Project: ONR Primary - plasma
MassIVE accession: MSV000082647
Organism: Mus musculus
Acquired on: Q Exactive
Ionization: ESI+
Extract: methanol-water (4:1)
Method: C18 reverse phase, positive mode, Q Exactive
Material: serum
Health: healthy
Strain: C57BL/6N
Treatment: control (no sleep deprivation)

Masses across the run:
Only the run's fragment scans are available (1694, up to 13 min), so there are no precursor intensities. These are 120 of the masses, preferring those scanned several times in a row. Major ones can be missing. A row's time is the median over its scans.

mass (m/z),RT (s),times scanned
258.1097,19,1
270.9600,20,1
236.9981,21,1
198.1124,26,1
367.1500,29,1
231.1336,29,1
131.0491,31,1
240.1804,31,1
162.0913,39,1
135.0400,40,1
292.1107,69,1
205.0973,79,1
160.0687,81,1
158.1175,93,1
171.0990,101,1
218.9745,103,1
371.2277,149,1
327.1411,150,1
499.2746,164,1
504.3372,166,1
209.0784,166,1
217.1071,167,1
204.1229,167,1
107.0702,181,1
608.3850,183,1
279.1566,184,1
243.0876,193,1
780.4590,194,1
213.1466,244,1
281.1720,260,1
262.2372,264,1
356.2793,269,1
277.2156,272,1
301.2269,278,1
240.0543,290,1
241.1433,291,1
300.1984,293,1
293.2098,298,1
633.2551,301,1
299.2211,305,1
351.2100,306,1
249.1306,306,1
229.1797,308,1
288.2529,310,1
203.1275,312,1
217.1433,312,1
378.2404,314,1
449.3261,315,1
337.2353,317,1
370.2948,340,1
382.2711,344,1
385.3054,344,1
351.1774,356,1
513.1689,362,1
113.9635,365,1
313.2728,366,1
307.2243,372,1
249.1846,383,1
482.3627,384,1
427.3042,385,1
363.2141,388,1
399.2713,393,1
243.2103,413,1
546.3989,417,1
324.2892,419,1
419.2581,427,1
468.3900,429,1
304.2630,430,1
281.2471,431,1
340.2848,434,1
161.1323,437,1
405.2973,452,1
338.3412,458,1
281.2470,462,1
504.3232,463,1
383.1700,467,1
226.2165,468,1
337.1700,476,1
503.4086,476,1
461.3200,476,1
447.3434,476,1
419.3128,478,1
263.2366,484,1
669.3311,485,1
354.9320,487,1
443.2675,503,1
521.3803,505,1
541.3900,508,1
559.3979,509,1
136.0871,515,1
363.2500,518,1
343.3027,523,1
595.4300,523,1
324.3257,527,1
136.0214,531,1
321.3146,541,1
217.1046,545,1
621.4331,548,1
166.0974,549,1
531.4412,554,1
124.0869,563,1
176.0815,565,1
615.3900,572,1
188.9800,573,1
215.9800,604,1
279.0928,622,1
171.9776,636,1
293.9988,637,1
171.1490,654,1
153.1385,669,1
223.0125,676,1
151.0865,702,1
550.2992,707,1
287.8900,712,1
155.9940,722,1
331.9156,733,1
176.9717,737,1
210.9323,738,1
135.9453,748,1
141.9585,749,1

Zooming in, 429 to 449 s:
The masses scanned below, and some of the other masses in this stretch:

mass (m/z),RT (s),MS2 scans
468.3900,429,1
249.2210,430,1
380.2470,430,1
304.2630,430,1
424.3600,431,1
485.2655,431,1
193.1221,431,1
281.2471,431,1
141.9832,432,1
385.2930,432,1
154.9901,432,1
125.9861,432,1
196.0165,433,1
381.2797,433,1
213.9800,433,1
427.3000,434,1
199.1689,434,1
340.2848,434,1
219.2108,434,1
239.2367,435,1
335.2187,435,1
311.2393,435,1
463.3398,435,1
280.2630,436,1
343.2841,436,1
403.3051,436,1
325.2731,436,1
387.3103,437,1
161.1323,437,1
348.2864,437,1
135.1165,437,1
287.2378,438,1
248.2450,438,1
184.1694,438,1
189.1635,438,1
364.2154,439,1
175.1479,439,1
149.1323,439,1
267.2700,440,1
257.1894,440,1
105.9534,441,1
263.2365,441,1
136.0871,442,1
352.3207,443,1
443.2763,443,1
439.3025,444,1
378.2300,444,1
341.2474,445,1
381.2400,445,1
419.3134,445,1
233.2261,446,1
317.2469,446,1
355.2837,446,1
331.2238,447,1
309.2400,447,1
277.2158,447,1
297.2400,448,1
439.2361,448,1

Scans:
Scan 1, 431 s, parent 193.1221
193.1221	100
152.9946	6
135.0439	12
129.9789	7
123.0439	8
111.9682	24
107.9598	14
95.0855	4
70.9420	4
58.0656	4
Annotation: Ion formula probably C12H17O2+. This spectrum alone may not be enough to confirm it.

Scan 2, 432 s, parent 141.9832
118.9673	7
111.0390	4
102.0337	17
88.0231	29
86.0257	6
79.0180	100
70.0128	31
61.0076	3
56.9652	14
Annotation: By mass alone: 79.0180 C5H3O+.

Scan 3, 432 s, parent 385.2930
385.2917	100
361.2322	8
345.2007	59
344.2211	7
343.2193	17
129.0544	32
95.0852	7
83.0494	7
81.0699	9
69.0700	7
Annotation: By mass alone: 129.0544 C6H9O3+, 95.0852 C7H11+, 83.0494 C5H7O+, 81.0699 C6H9+, 69.0700 C5H9+.

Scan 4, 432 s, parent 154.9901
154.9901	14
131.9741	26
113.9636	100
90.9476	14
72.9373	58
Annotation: Reads as inorganic or metal-containing ion.

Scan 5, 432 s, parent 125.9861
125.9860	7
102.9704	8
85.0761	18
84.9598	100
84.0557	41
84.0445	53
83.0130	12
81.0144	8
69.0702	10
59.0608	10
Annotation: No annotation.

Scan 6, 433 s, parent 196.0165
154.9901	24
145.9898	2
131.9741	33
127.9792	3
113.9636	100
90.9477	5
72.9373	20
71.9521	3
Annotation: Reads as inorganic or metal-containing ion.

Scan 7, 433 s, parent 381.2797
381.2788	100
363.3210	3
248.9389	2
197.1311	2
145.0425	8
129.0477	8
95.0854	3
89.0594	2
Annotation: By mass alone: 95.0854 C7H11+, 89.0594 C4H9O2+. Possible markers: 89.0594 (polyethylene glycol unit).

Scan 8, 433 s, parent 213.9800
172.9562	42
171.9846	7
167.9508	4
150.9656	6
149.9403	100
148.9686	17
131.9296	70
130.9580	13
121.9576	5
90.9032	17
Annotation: Reads as inorganic or metal-containing ion.

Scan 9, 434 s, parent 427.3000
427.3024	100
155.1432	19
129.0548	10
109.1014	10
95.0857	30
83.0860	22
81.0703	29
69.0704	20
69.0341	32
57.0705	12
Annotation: Candidate ion formulas, none certain: C31H39O+, score 0.57. Assuming C31H39O+: assigned product ions: 155.1432 C10H19O+, 109.1014 C8H13+, 95.0857 C7H11+, 83.0860 C6H11+, 81.0703 C6H9+, 69.0704 C5H9+, 69.0341 C4H5O+, 57.0705 C4H9+.

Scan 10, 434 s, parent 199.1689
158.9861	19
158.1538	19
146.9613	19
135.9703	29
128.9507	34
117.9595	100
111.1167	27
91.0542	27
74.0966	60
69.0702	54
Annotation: C12H23O2+; most likely C12H22O2 as [M+H]+. No structure assigned. Some main peaks are unassigned, so the spectrum may be mixed.

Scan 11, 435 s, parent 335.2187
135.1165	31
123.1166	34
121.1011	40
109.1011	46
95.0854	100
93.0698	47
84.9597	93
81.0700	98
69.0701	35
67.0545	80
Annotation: C18H32NaO4+; most likely C18H32O4 as [M+Na]+. No structure assigned.
Assigned peaks:
- 67.0545 = C5H7+
- 69.0701 = C5H9+
- 81.0700 = C6H9+
- 93.0698 = C7H9+
- 95.0854 = C7H11+
- 109.1011 = C8H13+
- 121.1011 = C9H13+
- 123.1166 = C9H15+
- 135.1165 = C10H15+

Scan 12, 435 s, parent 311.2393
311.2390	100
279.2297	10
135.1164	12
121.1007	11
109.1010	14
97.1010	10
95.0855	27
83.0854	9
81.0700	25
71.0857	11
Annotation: By mass alone: 135.1164 C10H15+, 121.1007 C9H13+, 109.1010 C8H13+, 97.1010 C7H13+, 95.0855 C7H11+, 83.0854 C6H11+, 81.0700 C6H9+, 71.0857 C5H11+.

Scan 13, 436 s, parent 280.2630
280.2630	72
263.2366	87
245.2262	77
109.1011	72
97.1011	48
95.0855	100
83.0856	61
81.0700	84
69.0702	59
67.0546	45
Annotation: Ion formula C18H34NO+; adduct and structure open. Class: Fatty Acyls.
Assigned peaks:
- 67.0546 = C5H7+
- 69.0702 = C5H9+
- 81.0700 = C6H9+
- 83.0856 = C6H11+
- 95.0855 = C7H11+
- 97.1011 = C7H13+
- 109.1011 = C8H13+
- 245.2262 = C18H29+
- 263.2366 = C18H31O+
- 280.2630 = precursor

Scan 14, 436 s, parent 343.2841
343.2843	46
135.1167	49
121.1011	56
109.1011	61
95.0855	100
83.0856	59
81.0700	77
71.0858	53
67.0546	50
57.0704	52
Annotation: C20H39O4+; most likely C20H38O4 as [M+H]+. No structure assigned.
Assigned peaks:
- 57.0704 = C4H9+
- 67.0546 = C5H7+
- 71.0858 = C5H11+
- 81.0700 = C6H9+
- 83.0856 = C6H11+
- 95.0855 = C7H11+
- 109.1011 = C8H13+
- 121.1011 = C9H13+
- 135.1167 = C10H15+
- 343.2843 = precursor
Chance of each structure for C20H38O4 [M+H]+:
- Eicosanedioic acid, O=C(O)CCCCCCCCCCCCCCCCCCC(=O)O (0.42)
- not listed (0.58)

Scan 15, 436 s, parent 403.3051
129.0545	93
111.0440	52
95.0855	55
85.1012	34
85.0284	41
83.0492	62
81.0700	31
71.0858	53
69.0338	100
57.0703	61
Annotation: [M+H]+ of C22H42O6; a weak lead is Span 40, CCCCCCCCCCCCCCCC(=O)OCC(O)C1OCC(O)C1O or something close to it. Class: Fatty Acyls.
Assigned peaks:
- 57.0703 = C4H9+
- 69.0338 = C4H5O+
- 71.0858 = C5H11+
- 81.0700 = C6H9+
- 83.0492 = C5H7O+
- 85.0284 = C4H5O2+
- 85.1012 = C6H13+
- 95.0855 = C7H11+
- 111.0440 = C6H7O2+
- 129.0545 = C6H9O3+

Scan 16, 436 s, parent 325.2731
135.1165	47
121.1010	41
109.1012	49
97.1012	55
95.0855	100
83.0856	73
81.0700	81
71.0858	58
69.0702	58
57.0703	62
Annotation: Appears at about the same time as scan 14, and together they fit one molecule, C20H38O4, as [M+H]+ there and [M+H-H2O]+ here. So this ion is probably C20H37O3+.
Assigned peaks:
- 57.0703 = C4H9+
- 69.0702 = C5H9+
- 71.0858 = C5H11+
- 81.0700 = C6H9+
- 83.0856 = C6H11+
- 95.0855 = C7H11+
- 97.1012 = C7H13+
- 109.1012 = C8H13+
- 121.1010 = C9H13+
- 135.1165 = C10H15+

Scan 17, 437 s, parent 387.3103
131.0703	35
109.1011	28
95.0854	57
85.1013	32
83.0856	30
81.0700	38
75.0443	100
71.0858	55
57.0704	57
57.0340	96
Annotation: C22H43O5+; most likely C22H42O5 as [M+H]+. No structure assigned. Class: Glycerolipids.
Assigned peaks:
- 57.0340 = C3H5O+
- 57.0704 = C4H9+
- 71.0858 = C5H11+
- 75.0443 = C3H7O2+
- 81.0700 = C6H9+
- 83.0856 = C6H11+
- 85.1013 = C6H13+
- 95.0854 = C7H11+
- 109.1011 = C8H13+
- 131.0703 = C6H11O3+

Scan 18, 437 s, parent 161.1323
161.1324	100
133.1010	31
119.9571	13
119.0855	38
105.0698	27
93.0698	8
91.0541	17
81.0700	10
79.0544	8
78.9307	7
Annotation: Ion formula C12H17+; adduct and structure open. May be an in-source fragment.
Assigned peaks:
- 79.0544 = C6H7+
- 81.0700 = C6H9+
- 91.0541 = C7H7+
- 93.0698 = C7H9+
- 105.0698 = C8H9+
- 119.0855 = C9H11+
- 133.1010 = C10H13+
- 161.1324 = precursor

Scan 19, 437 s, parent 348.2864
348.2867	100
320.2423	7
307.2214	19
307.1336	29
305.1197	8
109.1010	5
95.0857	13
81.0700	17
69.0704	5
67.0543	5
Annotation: Ion formula C20H39NNaO2+; adduct and structure open. This ion alone may not settle the call.

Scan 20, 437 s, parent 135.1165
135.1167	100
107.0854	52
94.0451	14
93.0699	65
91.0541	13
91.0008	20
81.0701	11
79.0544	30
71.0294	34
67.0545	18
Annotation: Ion formula C10H15+; adduct and structure open.
Assigned peaks:
- 67.0545 = C5H7+
- 79.0544 = C6H7+
- 81.0701 = C6H9+
- 91.0541 = C7H7+
- 93.0699 = C7H9+
- 107.0854 = C8H11+
- 135.1167 = precursor

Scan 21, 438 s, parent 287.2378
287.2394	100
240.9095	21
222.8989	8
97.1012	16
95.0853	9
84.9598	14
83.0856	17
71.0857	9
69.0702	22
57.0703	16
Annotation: By mass alone: 97.1012 C7H13+, 95.0853 C7H11+, 83.0856 C6H11+, 71.0857 C5H11+, 69.0702 C5H9+, 57.0703 C4H9+.

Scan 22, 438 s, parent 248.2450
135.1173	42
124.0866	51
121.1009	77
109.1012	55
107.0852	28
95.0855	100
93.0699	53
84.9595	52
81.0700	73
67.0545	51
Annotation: Ion formula probably C18H31+. The selected precursor is its M+1 isotope peak.

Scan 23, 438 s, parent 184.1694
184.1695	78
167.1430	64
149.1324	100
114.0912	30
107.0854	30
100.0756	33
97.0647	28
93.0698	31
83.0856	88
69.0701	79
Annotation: Ion formula C11H22NO+; adduct and structure open.
Assigned peaks:
- 69.0701 = C5H9+
- 83.0856 = C6H11+
- 93.0698 = C7H9+
- 97.0647 = C6H9O+
- 100.0756 = C5H10NO+
- 107.0854 = C8H11+
- 114.0912 = C6H12NO+
- 149.1324 = C11H17+
- 167.1430 = C11H19O+
- 184.1695 = precursor
Chance of each structure for C11H23NO2 [M+H-H2O]+:
- 3-hydroxyundecanamide, CCCCCCCCC(O)CC(N)=O (0.23)
- not listed (0.77)

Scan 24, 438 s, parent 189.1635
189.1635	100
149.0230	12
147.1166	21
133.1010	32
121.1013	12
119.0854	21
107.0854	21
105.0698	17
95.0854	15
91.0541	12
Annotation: Ion formula C14H21+; adduct and structure open.
Assigned peaks:
- 91.0541 = C7H7+
- 95.0854 = C7H11+
- 105.0698 = C8H9+
- 107.0854 = C8H11+
- 119.0854 = C9H11+
- 121.1013 = C9H13+
- 133.1010 = C10H13+
- 147.1166 = C11H15+
- 189.1635 = precursor
Chance of each structure for C14H22O [M+H-H2O]+:
- C=C(C)C1CCC2(C)CCC(O)C=C2C1 (0.08)
- CC1(O)CCC2C=CCC3C(C21)C3(C)C (in silico) (0.03)
- CC1=CC2(C=CC(C)O2)C(C(C)C)CC1 (0.03)
- not listed (0.86)

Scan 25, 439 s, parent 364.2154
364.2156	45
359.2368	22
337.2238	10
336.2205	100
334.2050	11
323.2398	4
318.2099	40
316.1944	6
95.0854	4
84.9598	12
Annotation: Candidate ion formulas, none certain: C17H34NO5S+, score 0.48. Losses from the precursor: CO to 336.2205, CH2O to 334.2050, CH2O2 to 318.2099.

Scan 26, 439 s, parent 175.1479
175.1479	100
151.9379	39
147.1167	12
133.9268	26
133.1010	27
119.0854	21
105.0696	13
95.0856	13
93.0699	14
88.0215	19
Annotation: Ion formula C13H19+; adduct and structure open.

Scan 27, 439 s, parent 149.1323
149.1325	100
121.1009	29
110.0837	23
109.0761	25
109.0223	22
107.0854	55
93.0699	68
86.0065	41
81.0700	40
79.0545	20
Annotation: Ion formula C11H17+; adduct and structure open. May be an in-source fragment.
Assigned peaks:
- 79.0545 = C6H7+
- 81.0700 = C6H9+
- 93.0699 = C7H9+
- 107.0854 = C8H11+
- 121.1009 = C9H13+
- 149.1325 = precursor

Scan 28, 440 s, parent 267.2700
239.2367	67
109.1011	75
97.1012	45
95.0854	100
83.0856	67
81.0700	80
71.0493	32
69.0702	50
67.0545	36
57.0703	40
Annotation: Ion formula probably C18H35O+.
Assigned peaks:
- 57.0703 = C4H9+
- 67.0545 = C5H7+
- 69.0702 = C5H9+
- 71.0493 = C4H7O+
- 81.0700 = C6H9+
- 83.0856 = C6H11+
- 95.0854 = C7H11+
- 97.1012 = C7H13+
- 109.1011 = C8H13+
- 239.2367 = C16H31O+

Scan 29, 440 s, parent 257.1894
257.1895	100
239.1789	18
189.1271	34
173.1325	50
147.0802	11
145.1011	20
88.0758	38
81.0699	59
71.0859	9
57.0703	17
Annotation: Ion formula C18H25O+; adduct and structure open.
Assigned peaks:
- 57.0703 = C4H9+
- 71.0859 = C5H11+
- 81.0699 = C6H9+
- 145.1011 = C11H13+
- 147.0802 = C10H11O+
- 173.1325 = C13H17+
- 189.1271 = C13H17O+
- 239.1789 = C18H23+
- 257.1895 = precursor

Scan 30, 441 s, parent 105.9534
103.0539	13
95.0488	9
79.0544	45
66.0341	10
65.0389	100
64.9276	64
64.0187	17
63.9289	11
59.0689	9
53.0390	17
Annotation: Reads as inorganic or metal-containing ion. This scan alone may not settle the call.

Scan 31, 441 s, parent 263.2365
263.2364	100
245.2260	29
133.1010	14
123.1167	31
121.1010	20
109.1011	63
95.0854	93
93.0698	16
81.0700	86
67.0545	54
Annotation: Ion formula C18H31O+; adduct and structure open. Class: Fatty Acyls.
Assigned peaks:
- 67.0545 = C5H7+
- 81.0700 = C6H9+
- 93.0698 = C7H9+
- 95.0854 = C7H11+
- 109.1011 = C8H13+
- 121.1010 = C9H13+
- 123.1167 = C9H15+
- 133.1010 = C10H13+
- 245.2260 = C18H29+
- 263.2364 = precursor

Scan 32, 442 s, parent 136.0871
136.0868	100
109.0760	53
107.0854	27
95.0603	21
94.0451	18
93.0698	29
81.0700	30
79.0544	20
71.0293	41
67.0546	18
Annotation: Ion formula C7H10N3+; adduct and structure open.

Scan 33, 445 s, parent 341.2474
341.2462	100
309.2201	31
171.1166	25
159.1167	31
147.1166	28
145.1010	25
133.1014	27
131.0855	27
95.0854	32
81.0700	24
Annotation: Ion formula C23H33O2+; adduct and structure open. Class: Steroids and steroid derivatives.
Assigned peaks:
- 81.0700 = C6H9+
- 95.0854 = C7H11+
- 131.0855 = C10H11+
- 133.1014 = C10H13+
- 145.1010 = C11H13+
- 147.1166 = C11H15+
- 159.1167 = C12H15+
- 171.1166 = C13H15+
- 309.2201 = C22H29O+
- 341.2462 = precursor

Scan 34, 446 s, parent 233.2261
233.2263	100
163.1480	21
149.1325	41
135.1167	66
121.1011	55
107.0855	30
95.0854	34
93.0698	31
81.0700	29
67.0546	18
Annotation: Ion formula C17H29+; adduct and structure open.
Assigned peaks:
- 67.0546 = C5H7+
- 81.0700 = C6H9+
- 93.0698 = C7H9+
- 95.0854 = C7H11+
- 107.0855 = C8H11+
- 121.1011 = C9H13+
- 135.1167 = C10H15+
- 149.1325 = C11H17+
- 163.1480 = C12H19+
- 233.2263 = precursor

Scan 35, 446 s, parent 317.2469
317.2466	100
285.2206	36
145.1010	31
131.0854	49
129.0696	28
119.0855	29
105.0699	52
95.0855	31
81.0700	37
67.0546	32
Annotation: Ion formula C21H33O2+; adduct and structure open.
Assigned peaks:
- 67.0546 = C5H7+
- 81.0700 = C6H9+
- 95.0855 = C7H11+
- 105.0699 = C8H9+
- 119.0855 = C9H11+
- 129.0696 = C10H9+
- 131.0854 = C10H11+
- 145.1010 = C11H13+
- 285.2206 = C20H29O+
- 317.2466 = precursor

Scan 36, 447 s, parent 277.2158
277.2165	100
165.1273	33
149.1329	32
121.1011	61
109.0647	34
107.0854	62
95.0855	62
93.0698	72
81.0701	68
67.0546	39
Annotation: Ion formula C18H29O2+; adduct and structure open.
Assigned peaks:
- 67.0546 = C5H7+
- 81.0701 = C6H9+
- 93.0698 = C7H9+
- 95.0855 = C7H11+
- 107.0854 = C8H11+
- 109.0647 = C7H9O+
- 121.1011 = C9H13+
- 149.1329 = C11H17+
- 165.1273 = C11H17O+
- 277.2165 = precursor

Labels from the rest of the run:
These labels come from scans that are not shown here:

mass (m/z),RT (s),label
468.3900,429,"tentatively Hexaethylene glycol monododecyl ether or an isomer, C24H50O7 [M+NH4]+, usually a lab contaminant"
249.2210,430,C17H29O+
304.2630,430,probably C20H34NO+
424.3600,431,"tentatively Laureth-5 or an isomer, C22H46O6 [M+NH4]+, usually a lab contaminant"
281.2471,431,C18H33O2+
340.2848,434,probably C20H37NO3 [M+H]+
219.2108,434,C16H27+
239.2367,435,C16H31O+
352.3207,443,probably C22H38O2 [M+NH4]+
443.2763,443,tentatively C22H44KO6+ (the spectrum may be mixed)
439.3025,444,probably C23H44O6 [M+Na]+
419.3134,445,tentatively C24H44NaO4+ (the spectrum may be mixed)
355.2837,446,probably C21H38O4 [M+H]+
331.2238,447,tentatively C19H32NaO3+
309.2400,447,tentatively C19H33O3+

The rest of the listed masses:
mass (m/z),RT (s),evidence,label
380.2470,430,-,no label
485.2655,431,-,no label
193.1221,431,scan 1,tentatively C12H17O2+
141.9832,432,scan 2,no label
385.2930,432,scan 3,no label
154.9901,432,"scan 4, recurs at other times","probably an inorganic or metal-containing ion (perhaps background, or a peak's tail)"
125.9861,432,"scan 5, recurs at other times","no label (perhaps background, or a peak's tail)"
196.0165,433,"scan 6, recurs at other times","probably an inorganic or metal-containing ion (perhaps background, or a peak's tail)"
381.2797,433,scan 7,no label
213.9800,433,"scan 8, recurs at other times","probably an inorganic or metal-containing ion (perhaps background, or a peak's tail)"
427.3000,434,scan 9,no label
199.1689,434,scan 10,probably C12H22O2 [M+H]+ (the spectrum may be mixed)
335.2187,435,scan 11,probably C18H32O4 [M+Na]+
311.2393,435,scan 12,no label
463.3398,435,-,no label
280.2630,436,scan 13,C18H34NO+
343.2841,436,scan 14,probably C20H38O4 [M+H]+
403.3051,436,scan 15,"tentatively Span 40 or an isomer, C22H42O6 [M+H]+, usually a lab contaminant"
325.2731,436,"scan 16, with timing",probably [M+H-H2O]+ of the molecule that gives 343.2841 (C20H38O4)
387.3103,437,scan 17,probably C22H42O5 [M+H]+
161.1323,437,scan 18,C12H17+
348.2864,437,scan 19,probably C20H39NNaO2+
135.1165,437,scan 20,C10H15+
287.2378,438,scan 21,no label
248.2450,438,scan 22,perhaps an isotope peak of C18H31+
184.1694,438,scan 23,C11H22NO+
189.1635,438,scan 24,C14H21+
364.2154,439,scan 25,no label
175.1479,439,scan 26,probably C13H19+
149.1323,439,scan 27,C11H17+
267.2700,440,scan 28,tentatively C18H35O+
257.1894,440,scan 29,C18H25O+
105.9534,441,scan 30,probably an inorganic or metal-containing ion
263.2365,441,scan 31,C18H31O+
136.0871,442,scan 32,probably C7H10N3+
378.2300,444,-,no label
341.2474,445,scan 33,C23H33O2+
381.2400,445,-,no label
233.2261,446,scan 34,C17H29+
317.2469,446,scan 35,C21H33O2+
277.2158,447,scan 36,C18H29O2+
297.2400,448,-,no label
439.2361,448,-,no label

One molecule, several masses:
- At 436 s, 2 masses probably come from one molecule, C20H38O4: 343.2841 [M+H]+ and 325.2731 [M+H-H2O]+.